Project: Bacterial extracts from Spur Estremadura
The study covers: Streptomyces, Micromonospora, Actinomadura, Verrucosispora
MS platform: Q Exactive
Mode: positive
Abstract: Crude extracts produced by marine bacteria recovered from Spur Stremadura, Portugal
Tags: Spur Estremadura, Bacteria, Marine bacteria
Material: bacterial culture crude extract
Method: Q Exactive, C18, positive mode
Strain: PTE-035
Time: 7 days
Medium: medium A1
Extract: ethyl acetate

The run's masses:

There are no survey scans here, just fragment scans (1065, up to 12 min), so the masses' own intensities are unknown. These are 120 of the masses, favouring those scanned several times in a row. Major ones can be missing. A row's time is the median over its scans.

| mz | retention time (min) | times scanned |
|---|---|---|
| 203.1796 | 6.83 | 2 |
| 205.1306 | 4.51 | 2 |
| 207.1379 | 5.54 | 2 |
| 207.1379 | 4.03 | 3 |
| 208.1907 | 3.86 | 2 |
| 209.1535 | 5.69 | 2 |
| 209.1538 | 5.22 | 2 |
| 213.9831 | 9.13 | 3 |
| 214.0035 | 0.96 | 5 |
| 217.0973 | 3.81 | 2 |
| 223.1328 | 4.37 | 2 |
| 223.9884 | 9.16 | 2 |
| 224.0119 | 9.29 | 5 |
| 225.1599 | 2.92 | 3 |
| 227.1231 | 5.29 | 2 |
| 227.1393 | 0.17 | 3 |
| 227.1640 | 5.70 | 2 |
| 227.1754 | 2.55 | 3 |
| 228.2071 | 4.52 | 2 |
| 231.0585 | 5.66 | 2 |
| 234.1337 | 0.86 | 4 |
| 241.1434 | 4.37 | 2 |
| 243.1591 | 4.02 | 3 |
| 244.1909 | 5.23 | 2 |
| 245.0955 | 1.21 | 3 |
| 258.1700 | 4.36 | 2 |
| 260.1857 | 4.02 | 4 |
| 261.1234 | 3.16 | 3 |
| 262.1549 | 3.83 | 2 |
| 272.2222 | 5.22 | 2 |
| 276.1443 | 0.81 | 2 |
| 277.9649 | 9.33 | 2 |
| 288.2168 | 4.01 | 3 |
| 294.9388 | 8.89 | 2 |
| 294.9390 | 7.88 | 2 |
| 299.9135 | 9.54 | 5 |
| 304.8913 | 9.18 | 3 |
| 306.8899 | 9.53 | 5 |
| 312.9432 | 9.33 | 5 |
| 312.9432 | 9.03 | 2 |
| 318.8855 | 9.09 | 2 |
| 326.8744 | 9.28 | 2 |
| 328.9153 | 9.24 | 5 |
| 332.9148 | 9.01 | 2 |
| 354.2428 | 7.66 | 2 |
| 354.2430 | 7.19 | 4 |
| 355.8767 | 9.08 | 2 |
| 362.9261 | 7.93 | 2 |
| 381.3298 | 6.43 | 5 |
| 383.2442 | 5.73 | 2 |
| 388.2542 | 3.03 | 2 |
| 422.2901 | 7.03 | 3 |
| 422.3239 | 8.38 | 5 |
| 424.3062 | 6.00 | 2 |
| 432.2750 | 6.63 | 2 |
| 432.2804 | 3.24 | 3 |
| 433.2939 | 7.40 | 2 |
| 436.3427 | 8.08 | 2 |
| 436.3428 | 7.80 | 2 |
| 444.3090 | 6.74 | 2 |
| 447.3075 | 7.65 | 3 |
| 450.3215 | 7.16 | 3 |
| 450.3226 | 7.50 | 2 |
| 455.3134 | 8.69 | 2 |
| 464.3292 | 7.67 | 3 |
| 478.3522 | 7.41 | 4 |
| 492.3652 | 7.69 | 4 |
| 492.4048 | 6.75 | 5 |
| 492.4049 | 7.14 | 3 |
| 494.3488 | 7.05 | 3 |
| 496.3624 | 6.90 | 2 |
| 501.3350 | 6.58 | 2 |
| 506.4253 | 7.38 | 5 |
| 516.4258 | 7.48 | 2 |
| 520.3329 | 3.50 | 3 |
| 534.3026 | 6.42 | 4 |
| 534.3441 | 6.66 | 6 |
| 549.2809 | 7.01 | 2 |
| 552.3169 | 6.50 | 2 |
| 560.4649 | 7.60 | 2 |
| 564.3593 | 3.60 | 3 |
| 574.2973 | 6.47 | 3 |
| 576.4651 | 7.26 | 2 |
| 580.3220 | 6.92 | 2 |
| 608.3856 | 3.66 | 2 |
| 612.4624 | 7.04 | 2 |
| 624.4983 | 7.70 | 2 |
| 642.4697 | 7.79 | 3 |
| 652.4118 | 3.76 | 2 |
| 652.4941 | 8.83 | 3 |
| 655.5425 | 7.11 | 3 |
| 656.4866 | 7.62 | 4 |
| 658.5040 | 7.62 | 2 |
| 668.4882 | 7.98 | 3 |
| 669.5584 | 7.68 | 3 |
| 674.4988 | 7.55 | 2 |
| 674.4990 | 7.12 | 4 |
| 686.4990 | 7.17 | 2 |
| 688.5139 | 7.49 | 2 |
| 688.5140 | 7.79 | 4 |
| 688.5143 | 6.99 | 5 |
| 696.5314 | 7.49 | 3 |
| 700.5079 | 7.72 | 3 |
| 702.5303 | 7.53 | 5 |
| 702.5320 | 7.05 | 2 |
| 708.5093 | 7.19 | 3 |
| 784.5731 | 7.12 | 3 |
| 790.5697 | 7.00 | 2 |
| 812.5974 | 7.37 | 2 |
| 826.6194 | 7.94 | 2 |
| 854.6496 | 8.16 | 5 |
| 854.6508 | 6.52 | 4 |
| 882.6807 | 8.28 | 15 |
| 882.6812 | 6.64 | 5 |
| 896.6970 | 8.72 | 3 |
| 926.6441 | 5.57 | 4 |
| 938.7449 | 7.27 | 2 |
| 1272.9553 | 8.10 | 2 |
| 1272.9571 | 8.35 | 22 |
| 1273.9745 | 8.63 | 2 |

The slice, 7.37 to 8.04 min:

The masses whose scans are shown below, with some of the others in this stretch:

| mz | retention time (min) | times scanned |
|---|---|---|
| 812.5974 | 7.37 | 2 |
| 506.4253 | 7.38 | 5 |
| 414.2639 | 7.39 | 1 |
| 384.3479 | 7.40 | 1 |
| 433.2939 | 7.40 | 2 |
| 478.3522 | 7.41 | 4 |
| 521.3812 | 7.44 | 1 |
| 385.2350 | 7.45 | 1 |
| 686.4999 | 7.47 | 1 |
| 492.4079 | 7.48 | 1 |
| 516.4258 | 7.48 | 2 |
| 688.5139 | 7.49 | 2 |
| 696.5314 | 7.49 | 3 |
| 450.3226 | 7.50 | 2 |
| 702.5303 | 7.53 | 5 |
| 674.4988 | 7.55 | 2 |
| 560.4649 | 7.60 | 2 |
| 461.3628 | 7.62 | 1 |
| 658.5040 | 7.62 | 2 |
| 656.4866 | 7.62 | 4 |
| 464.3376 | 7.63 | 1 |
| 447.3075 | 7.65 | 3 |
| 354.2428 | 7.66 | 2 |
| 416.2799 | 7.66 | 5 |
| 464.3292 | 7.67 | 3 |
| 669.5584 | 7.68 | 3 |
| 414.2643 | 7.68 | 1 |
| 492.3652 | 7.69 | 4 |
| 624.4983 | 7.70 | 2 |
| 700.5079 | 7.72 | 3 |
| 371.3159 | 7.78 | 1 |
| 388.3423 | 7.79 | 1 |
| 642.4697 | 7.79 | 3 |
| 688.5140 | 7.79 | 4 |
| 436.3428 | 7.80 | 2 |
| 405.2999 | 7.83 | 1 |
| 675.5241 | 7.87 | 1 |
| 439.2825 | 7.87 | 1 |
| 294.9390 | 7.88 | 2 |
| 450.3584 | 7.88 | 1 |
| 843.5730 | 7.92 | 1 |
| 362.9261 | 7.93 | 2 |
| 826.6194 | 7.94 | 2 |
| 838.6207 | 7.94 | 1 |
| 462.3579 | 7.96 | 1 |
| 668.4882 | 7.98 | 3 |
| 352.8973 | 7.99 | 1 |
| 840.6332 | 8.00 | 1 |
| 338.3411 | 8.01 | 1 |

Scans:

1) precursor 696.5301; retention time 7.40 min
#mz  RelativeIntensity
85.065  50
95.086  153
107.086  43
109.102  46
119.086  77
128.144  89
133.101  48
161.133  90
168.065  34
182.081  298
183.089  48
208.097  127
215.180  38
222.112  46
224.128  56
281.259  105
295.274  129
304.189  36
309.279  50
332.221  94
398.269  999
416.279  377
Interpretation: Fragments with one fitting formula: 161.133 C12H17+, 128.144 C8H18N+, 119.086 C9H11+, 95.086 C7H11+.

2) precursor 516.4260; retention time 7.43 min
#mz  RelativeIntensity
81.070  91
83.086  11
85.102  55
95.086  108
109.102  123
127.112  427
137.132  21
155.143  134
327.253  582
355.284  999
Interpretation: Likely formula C29H54O6 ([M+NH4]+, ion C29H58NO6+). Likely class: Glycerolipids.
Peak formulas, by exact mass:
  355.284 = C21H39O4+ (loss of C8H19NO2)
  327.253 = C19H35O4+ (loss of C10H23NO2)
  155.143 = C10H19O+
  127.112 = C8H15O+
  109.102 = C8H13+
  95.086 = C7H11+
  85.102 = C6H13+
  81.070 = C6H9+

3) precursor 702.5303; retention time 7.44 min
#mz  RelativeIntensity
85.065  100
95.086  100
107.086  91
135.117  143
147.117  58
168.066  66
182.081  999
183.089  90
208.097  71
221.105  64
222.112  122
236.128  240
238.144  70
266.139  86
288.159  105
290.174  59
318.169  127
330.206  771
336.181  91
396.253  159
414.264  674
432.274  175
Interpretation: Likely formula C42H71NO7 ([M+H]+, ion C42H72NO7+).
Peak formulas, by exact mass:
  432.274 = C25H38NO5+
  414.264 = C25H36NO4+
  396.253 = C22H36O6+•
  336.181 = C18H26NO5+
  330.206 = C20H28NO3+
  318.169 = C18H24NO4+
  290.174 = C17H24NO3+
  288.159 = C17H22NO3+
  266.139 = C14H20NO4+
  238.144 = C13H20NO3+
  236.128 = C13H18NO3+
  222.112 = C12H16NO3+
  208.097 = C11H14NO3+
  182.081 = C9H12NO3+
  168.066 = C8H10NO3+
  147.117 = C11H15+
  135.117 = C10H15+
  107.086 = C8H11+
  95.086 = C7H11+
  85.065 = C5H9O+

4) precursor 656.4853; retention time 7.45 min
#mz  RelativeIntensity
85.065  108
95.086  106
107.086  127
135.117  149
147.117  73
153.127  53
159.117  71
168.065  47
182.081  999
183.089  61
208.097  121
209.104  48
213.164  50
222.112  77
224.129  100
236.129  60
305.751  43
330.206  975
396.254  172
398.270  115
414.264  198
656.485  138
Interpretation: Best ion formula, uncertain: C40H66NO6+. Another ion of the same compound would help confirm this.
Peak formulas, by exact mass:
  656.485 = C40H66NO6+ precursor
  414.264 = C25H36NO4+
  398.270 = C25H36NO3+
  396.254 = C25H34NO3+
  330.206 = C20H28NO3+
  236.129 = C13H18NO3+
  224.129 = C12H18NO3+
  222.112 = C12H16NO3+
  213.164 = C16H21+
  208.097 = C11H14NO3+
  182.081 = C9H12NO3+
  168.065 = C8H10NO3+
  159.117 = C12H15+
  153.127 = C10H17O+
  147.117 = C11H15+
  135.117 = C10H15+
  107.086 = C8H11+
  95.086 = C7H11+
  85.065 = C5H9O+

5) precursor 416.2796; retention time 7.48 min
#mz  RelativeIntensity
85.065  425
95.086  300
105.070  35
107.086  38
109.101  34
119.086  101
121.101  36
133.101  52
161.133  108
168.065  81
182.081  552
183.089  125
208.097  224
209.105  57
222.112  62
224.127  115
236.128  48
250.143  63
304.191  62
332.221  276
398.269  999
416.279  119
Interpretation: Tentative: Piericidin-A1-CD (C25H37NO4, [M+H]+), Cc1c(CC=C(C)CC=CC(C)=CC(C)C(O)C(C)=CC)[nH]c(OC)c(OC)c1=O, or a close isomer. Compound class: Prenol lipids.
Peak formulas, by exact mass:
  416.279 = C25H38NO4+ precursor
  398.269 = C25H36NO3+ (loss of H2O)
  332.221 = C20H30NO3+ (loss of C5H8O)
  304.191 = C18H26NO3+ (loss of C7H12O)
  250.143 = C14H20NO3+ (loss of C11H18O)
  236.128 = C13H18NO3+ (loss of C12H20O)
  224.127 = C12H18NO3+ (loss of C13H20O)
  222.112 = C12H16NO3+ (loss of C13H22O)
  208.097 = C11H14NO3+
  182.081 = C9H12NO3+
  168.065 = C8H10NO3+
  161.133 = C12H17+
  133.101 = C10H13+
  121.101 = C9H13+
  119.086 = C9H11+
  109.101 = C8H13+
  107.086 = C8H11+

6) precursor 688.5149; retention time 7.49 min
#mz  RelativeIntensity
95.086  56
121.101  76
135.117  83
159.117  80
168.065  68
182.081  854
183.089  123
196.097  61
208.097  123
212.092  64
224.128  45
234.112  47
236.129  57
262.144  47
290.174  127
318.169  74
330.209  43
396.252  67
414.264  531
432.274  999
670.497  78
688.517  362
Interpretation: Likely formula C41H69NO7 ([M+H]+, ion C41H70NO7+).
Peak formulas, by exact mass:
  688.517 = C41H70NO7+ precursor
  432.274 = C25H38NO5+
  414.264 = C25H36NO4+
  330.209 = C20H28NO3+
  318.169 = C18H24NO4+
  290.174 = C17H24NO3+
  262.144 = C15H20NO3+
  236.129 = C13H18NO3+
  234.112 = C13H16NO3+
  224.128 = C12H18NO3+
  212.092 = C10H14NO4+
  208.097 = C11H14NO3+
  196.097 = C10H14NO3+
  183.089 = C9H13NO3+•
  182.081 = C9H12NO3+
  168.065 = C8H10NO3+
  159.117 = C12H15+
  135.117 = C10H15+
  121.101 = C9H13+
  95.086 = C7H11+

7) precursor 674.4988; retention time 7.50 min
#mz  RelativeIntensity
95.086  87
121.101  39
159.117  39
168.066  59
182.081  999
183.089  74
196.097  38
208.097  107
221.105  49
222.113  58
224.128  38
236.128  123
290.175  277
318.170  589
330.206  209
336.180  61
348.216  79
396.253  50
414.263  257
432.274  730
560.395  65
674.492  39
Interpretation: Likely formula C40H67NO7 ([M+H]+, ion C40H68NO7+).
Peak formulas, by exact mass:
  674.492 = C40H68NO7+ precursor
  560.395 = C33H54NO6+ (loss of C7H14O)
  432.274 = C25H38NO5+
  414.263 = C25H36NO4+
  348.216 = C20H30NO4+
  336.180 = C18H26NO5+
  330.206 = C20H28NO3+
  318.170 = C18H24NO4+
  290.175 = C17H24NO3+
  236.128 = C13H18NO3+
  222.113 = C12H16NO3+
  208.097 = C11H14NO3+
  182.081 = C9H12NO3+
  168.066 = C8H10NO3+
  95.086 = C7H11+

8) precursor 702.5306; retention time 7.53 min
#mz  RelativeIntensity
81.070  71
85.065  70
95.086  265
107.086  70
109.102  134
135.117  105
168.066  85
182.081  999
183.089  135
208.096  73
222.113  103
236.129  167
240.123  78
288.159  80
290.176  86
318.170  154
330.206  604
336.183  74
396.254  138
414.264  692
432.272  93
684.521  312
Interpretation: Likely formula C42H71NO7 ([M+H]+, ion C42H72NO7+).
Peak formulas, by exact mass:
  684.521 = C42H70NO6+ (loss of H2O)
  432.272 = C25H38NO5+
  414.264 = C25H36NO4+
  336.183 = C18H26NO5+
  330.206 = C20H28NO3+
  318.170 = C18H24NO4+
  290.176 = C17H24NO3+
  288.159 = C17H22NO3+
  240.123 = C12H18NO4+
  236.129 = C13H18NO3+
  222.113 = C12H16NO3+
  208.096 = C11H14NO3+
  183.089 = C9H13NO3+•
  182.081 = C9H12NO3+
  168.066 = C8H10NO3+
  135.117 = C10H15+
  109.102 = C8H13+
  107.086 = C8H11+
  95.086 = C7H11+
  85.065 = C5H9O+
  81.070 = C6H9+

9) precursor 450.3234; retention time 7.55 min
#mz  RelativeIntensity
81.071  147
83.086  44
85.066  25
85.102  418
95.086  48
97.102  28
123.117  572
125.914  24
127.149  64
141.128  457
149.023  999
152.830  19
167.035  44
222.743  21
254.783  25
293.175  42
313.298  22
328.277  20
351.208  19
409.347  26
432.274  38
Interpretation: Likely formula C26H40O5 ([M+NH4]+, ion C26H44NO5+). Likely class: Benzene and substituted derivatives.
Peak formulas, by exact mass:
  293.175 = C17H25O4+ (loss of C9H19NO)
  167.035 = C8H7O4+
  149.023 = C8H5O3+
  141.128 = C9H17O+
  127.149 = C9H19+
  123.117 = C9H15+
  95.086 = C7H11+
  85.102 = C6H13+
  83.086 = C6H11+
  81.071 = C6H9+

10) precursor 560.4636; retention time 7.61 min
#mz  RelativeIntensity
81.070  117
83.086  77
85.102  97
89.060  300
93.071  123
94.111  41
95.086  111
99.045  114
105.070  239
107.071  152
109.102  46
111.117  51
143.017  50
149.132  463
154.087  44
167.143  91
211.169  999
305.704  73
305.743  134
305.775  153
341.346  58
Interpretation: Tentative formulas, best first: C35H62NO4+ 0.31. Fragments with one fitting formula: 149.132 C11H17+, 111.117 C8H15+, 107.071 C4H11O3+, 105.070 C8H9+, 95.086 C7H11+, 93.071 C7H9+, 89.060 C4H9O2+, 85.102 C6H13+, 83.086 C6H11+, 81.070 C6H9+. Commonly read as 89.060 (polyethylene glycol unit), though other structures fit.

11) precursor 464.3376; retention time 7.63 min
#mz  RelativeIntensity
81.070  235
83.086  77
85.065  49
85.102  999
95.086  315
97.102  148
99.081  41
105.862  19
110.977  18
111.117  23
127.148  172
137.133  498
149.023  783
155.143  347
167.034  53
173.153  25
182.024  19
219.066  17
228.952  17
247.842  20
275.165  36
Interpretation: Best ion formula, uncertain: C27H46NO5+. Another ion of the same compound would help confirm this.
Peak formulas, by exact mass:
  167.034 = C8H7O4+
  155.143 = C10H19O+
  149.023 = C8H5O3+
  137.133 = C10H17+
  127.148 = C9H19+
  99.081 = C6H11O+
  97.102 = C7H13+
  95.086 = C7H11+
  85.102 = C6H13+
  85.065 = C5H9O+
  83.086 = C6H11+
  81.070 = C6H9+

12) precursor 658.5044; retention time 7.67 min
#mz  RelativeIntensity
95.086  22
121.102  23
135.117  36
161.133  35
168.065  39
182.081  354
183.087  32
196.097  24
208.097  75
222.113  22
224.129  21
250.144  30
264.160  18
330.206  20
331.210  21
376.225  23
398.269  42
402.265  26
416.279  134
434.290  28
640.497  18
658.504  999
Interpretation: Tentative formulas, best first: C40H68NO6+ 0.90. Assuming C40H68NO6+: fragment formulas: 640.497 C40H66NO5+, 434.290 C25H40NO5+, 416.279 C25H38NO4+, 402.265 C24H36NO4+, 398.269 C25H36NO3+, 331.210 C17H31O6+, 330.206 C20H28NO3+, 264.160 C15H22NO3+, 250.144 C14H20NO3+, 224.129 C12H18NO3+, 222.113 C12H16NO3+, 208.097 C11H14NO3+, 196.097 C10H14NO3+, 182.081 C9H12NO3+, 168.065 C8H10NO3+, 161.133 C12H17+, 135.117 C10H15+, 121.102 C9H13+, 95.086 C7H11+.

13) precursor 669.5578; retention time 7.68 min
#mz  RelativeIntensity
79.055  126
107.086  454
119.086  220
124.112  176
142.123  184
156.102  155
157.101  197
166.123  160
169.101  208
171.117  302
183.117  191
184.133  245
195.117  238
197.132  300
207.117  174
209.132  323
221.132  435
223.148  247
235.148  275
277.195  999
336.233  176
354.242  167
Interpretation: Tentative formulas, best first: C42H73N2O4+ 0.10. Fragments with one fitting formula: 171.117 C13H15+, 169.101 C13H13+, 157.101 C12H13+, 124.112 C8H14N+, 119.086 C9H11+, 107.086 C8H11+, 79.055 C6H7+.

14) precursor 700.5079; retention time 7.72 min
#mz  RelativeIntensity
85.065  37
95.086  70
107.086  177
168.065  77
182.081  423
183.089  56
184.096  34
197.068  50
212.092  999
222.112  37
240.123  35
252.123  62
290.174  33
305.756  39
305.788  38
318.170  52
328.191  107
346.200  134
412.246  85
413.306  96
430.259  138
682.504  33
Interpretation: Tentative formulas, best first: C42H71NO5P+ 0.10. Fragments with one fitting formula: 107.086 C8H11+, 95.086 C7H11+.

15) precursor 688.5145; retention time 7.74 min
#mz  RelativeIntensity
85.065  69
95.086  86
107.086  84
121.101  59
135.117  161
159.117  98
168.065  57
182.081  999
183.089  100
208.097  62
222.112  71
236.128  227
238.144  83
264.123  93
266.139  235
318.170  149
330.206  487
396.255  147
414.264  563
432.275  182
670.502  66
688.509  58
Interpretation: Likely formula C41H69NO7 ([M+H]+, ion C41H70NO7+).
Peak formulas, by exact mass:
  688.509 = C41H70NO7+ precursor
  670.502 = C41H68NO6+ (loss of H2O)
  432.275 = C25H38NO5+
  414.264 = C25H36NO4+
  330.206 = C20H28NO3+
  318.170 = C18H24NO4+
  266.139 = C14H20NO4+
  264.123 = C14H18NO4+
  238.144 = C13H20NO3+
  236.128 = C13H18NO3+
  222.112 = C12H16NO3+
  208.097 = C11H14NO3+
  183.089 = C9H13NO3+•
  182.081 = C9H12NO3+
  168.065 = C8H10NO3+
  159.117 = C12H15+
  135.117 = C10H15+
  121.101 = C9H13+
  107.086 = C8H11+
  95.086 = C7H11+
  85.065 = C5H9O+

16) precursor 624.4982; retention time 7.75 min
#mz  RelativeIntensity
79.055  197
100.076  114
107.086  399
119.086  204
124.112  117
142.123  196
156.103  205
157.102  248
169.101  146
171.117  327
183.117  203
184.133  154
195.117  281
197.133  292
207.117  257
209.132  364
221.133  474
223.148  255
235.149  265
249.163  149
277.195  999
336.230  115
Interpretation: Tentative formulas, best first: C40H66NO4+ 0.45. Fragments with one fitting formula: 171.117 C13H15+, 169.101 C13H13+, 157.102 C12H13+, 156.103 C8H14NO2+, 124.112 C8H14N+, 119.086 C9H11+, 107.086 C8H11+, 79.055 C6H7+.

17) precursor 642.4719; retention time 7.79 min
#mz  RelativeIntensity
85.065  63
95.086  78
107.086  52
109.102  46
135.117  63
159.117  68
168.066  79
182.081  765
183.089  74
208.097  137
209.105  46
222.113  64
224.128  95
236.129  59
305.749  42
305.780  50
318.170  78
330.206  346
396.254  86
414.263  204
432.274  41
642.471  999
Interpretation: Tentative formulas, best first: C39H64NO6+ 0.27. Fragments with one fitting formula: 159.117 C12H15+, 135.117 C10H15+, 109.102 C8H13+, 107.086 C8H11+, 95.086 C7H11+.

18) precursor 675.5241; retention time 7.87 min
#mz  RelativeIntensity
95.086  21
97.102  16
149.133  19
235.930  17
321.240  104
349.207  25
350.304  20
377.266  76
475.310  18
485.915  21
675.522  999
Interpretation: Fragments with one fitting formula: 149.133 C11H17+, 97.102 C7H13+, 95.086 C7H11+.

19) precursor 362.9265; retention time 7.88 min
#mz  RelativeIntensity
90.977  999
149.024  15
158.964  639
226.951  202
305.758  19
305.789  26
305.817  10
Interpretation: Likely salt cluster ion.

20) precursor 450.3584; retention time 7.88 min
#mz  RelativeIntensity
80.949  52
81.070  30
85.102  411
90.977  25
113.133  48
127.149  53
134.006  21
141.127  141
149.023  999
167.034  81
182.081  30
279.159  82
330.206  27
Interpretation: Best ion formula, uncertain: C27H48NO4+. This scan alone may not settle the call.
Peak formulas, by exact mass:
  279.159 = C16H23O4+ (loss of C11H25N)
  167.034 = C8H7O4+
  149.023 = C8H5O3+
  141.127 = C9H17O+
  127.149 = C9H19+
  113.133 = C8H17+
  85.102 = C6H13+

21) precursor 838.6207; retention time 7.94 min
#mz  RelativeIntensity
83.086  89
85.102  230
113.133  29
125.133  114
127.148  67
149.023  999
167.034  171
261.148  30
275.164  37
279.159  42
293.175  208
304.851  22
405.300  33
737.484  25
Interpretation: Fragments with one fitting formula: 127.148 C9H19+, 125.133 C9H17+, 85.102 C6H13+, 83.086 C6H11+.

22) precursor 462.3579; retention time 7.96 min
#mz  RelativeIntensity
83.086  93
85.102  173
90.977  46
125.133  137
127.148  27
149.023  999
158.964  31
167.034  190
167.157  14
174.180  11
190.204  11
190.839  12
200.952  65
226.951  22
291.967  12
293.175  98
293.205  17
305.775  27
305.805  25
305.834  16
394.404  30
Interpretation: Likely formula C28H44O4 ([M+NH4]+, ion C28H48NO4+).
Peak formulas, by exact mass:
  293.175 = C17H25O4+ (loss of C11H23N)
  167.034 = C8H7O4+
  149.023 = C8H5O3+
  125.133 = C9H17+
  85.102 = C6H13+
  83.086 = C6H11+

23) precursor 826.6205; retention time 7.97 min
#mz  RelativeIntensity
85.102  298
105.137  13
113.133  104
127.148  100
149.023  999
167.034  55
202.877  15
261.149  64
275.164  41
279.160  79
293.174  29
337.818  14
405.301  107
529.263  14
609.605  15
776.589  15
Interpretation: Likely formula C25H40O4 ([2M+NH4]+, ion C50H84NO8+). Another ion of the same compound would help confirm this.
Peak formulas, by exact mass:
  405.301 = C25H41O4+
  279.160 = C16H23O4+
  275.164 = C17H23O3+
  261.149 = C16H21O3+
  167.034 = C8H7O4+
  149.023 = C8H5O3+
  127.148 = C9H19+
  113.133 = C8H17+
  85.102 = C6H13+

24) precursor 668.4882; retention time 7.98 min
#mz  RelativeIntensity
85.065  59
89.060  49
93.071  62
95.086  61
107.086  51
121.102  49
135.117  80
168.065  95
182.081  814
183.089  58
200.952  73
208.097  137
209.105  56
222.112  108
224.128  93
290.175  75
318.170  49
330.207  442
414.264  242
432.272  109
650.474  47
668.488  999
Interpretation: Tentative formulas, best first: C41H66NO6+ 0.67; C36H66N3O8+ 0.09. Top candidate: [M+H]+ of C41H65NO6. Assuming C41H66NO6+: fragment formulas: 650.474 C41H64NO5+, 432.272 C25H38NO5+, 414.264 C25H36NO4+, 330.207 C20H28NO3+, 318.170 C18H24NO4+, 290.175 C17H24NO3+, 224.128 C12H18NO3+, 222.112 C12H16NO3+, 208.097 C11H14NO3+, 182.081 C9H12NO3+, 168.065 C8H10NO3+, 135.117 C10H15+, 121.102 C9H13+, 107.086 C8H11+, 95.086 C7H11+, 93.071 C7H9+, 85.065 C5H9O+.

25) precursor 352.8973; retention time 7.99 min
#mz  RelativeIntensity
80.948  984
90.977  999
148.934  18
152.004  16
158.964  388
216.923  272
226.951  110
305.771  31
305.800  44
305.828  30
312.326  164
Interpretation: Likely inorganic or metal-containing ion.

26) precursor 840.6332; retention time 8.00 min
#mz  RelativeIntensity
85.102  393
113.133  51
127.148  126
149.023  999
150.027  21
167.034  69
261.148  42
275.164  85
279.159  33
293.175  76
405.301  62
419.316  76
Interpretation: Fragments with one fitting formula: 127.148 C9H19+, 113.133 C8H17+, 85.102 C6H13+.

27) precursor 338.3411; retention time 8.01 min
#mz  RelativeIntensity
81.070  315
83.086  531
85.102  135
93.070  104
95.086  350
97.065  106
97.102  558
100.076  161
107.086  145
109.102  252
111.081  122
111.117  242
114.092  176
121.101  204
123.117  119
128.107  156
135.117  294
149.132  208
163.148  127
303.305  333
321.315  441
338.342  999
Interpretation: Likely formula C22H43NO ([M+H]+, ion C22H44NO+). Likely class: Fatty Acyls.
Peak formulas, by exact mass:
  338.342 = C22H44NO+ precursor
  321.315 = C22H41O+ (loss of NH3)
  303.305 = C22H39+ (loss of H2O + NH3)
  163.148 = C12H19+
  149.132 = C11H17+
  135.117 = C10H15+
  128.107 = C7H14NO+
  123.117 = C9H15+
  121.101 = C9H13+
  114.092 = C6H12NO+
  111.117 = C8H15+
  111.081 = C7H11O+
  109.102 = C8H13+
  107.086 = C8H11+
  100.076 = C5H10NO+
  97.102 = C7H13+
  97.065 = C6H9O+
  95.086 = C7H11+
  93.070 = C7H9+
  85.102 = C6H13+
  83.086 = C6H11+
  81.070 = C6H9+

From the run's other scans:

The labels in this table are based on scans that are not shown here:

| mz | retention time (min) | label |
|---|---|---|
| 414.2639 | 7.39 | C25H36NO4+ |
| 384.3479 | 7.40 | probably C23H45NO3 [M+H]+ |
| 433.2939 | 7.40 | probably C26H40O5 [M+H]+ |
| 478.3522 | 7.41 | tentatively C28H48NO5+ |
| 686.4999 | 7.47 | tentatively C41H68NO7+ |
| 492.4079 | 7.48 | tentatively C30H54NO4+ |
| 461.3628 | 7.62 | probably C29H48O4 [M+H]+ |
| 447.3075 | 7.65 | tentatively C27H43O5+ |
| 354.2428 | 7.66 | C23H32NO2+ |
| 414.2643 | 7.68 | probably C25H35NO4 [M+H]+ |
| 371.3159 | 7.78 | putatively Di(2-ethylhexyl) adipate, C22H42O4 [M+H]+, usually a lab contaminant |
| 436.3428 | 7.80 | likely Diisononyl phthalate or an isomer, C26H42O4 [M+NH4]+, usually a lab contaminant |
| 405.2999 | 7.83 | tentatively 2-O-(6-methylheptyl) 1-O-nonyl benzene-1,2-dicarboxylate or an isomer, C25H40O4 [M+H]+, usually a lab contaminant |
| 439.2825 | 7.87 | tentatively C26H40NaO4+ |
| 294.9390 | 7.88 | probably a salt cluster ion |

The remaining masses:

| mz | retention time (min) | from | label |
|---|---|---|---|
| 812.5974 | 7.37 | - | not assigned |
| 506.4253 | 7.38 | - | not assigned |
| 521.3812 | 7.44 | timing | probably [M+Na]+ of the molecule that gives 516.4258 (C29H54O6) |
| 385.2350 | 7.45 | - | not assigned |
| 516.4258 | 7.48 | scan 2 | probably C29H54O6 [M+NH4]+ |
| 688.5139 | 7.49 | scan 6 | probably C41H69NO7 [M+H]+ |
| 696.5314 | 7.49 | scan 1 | not assigned |
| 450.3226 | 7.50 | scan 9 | probably C26H40O5 [M+NH4]+ |
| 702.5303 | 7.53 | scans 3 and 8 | probably C42H71NO7 [M+H]+ |
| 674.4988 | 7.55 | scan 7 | probably C40H67NO7 [M+H]+ |
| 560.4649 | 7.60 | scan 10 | not assigned |
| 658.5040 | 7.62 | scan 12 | not assigned |
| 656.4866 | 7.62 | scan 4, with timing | probably [M+H-H2O]+ of the molecule that gives 674.4988 (C40H67NO7) |
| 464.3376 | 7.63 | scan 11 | tentatively C27H46NO5+ |
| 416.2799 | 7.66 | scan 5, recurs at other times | tentatively Piericidin-A1-CD or an isomer, C25H37NO4 [M+H]+ (perhaps background, or a peak's tail) |
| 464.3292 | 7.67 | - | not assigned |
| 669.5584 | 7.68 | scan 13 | not assigned |
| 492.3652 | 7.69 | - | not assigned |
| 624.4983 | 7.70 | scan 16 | not assigned |
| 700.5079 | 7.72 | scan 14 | not assigned |
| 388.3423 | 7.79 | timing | probably [M+NH4]+ of the molecule that gives 371.3159 (putatively Di(2-ethylhexyl) adipate), usually a lab contaminant |
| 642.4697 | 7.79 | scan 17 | not assigned |
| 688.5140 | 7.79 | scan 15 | probably C41H69NO7 [M+H]+ |
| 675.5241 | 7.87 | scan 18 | not assigned |
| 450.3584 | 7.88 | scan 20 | tentatively C27H48NO4+ |
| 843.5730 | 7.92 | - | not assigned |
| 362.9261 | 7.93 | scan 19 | probably a salt cluster ion |
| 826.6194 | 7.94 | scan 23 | probably C25H40O4 [2M+NH4]+ |
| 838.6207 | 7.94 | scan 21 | not assigned |
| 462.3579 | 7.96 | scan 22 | probably C28H44O4 [M+NH4]+ |
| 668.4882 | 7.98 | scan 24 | not assigned |
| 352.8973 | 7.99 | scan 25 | probably an inorganic or metal-containing ion |
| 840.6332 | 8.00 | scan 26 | not assigned |
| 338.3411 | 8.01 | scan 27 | probably C22H43NO [M+H]+ |

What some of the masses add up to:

- At 7.48 min, 2 masses probably come from one molecule, C29H54O6: 516.4258 [M+NH4]+ and 521.3812 [M+Na]+.
- At 7.55 min, 2 masses probably come from one molecule, C40H67NO7: 674.4988 [M+H]+ and 656.4866 [M+H-H2O]+.
- At 7.78 min, 2 masses probably come from one molecule, putatively Di(2-ethylhexyl) adipate (C22H42O4), usually a lab contaminant: 371.3159 [M+H]+ and 388.3423 [M+NH4]+.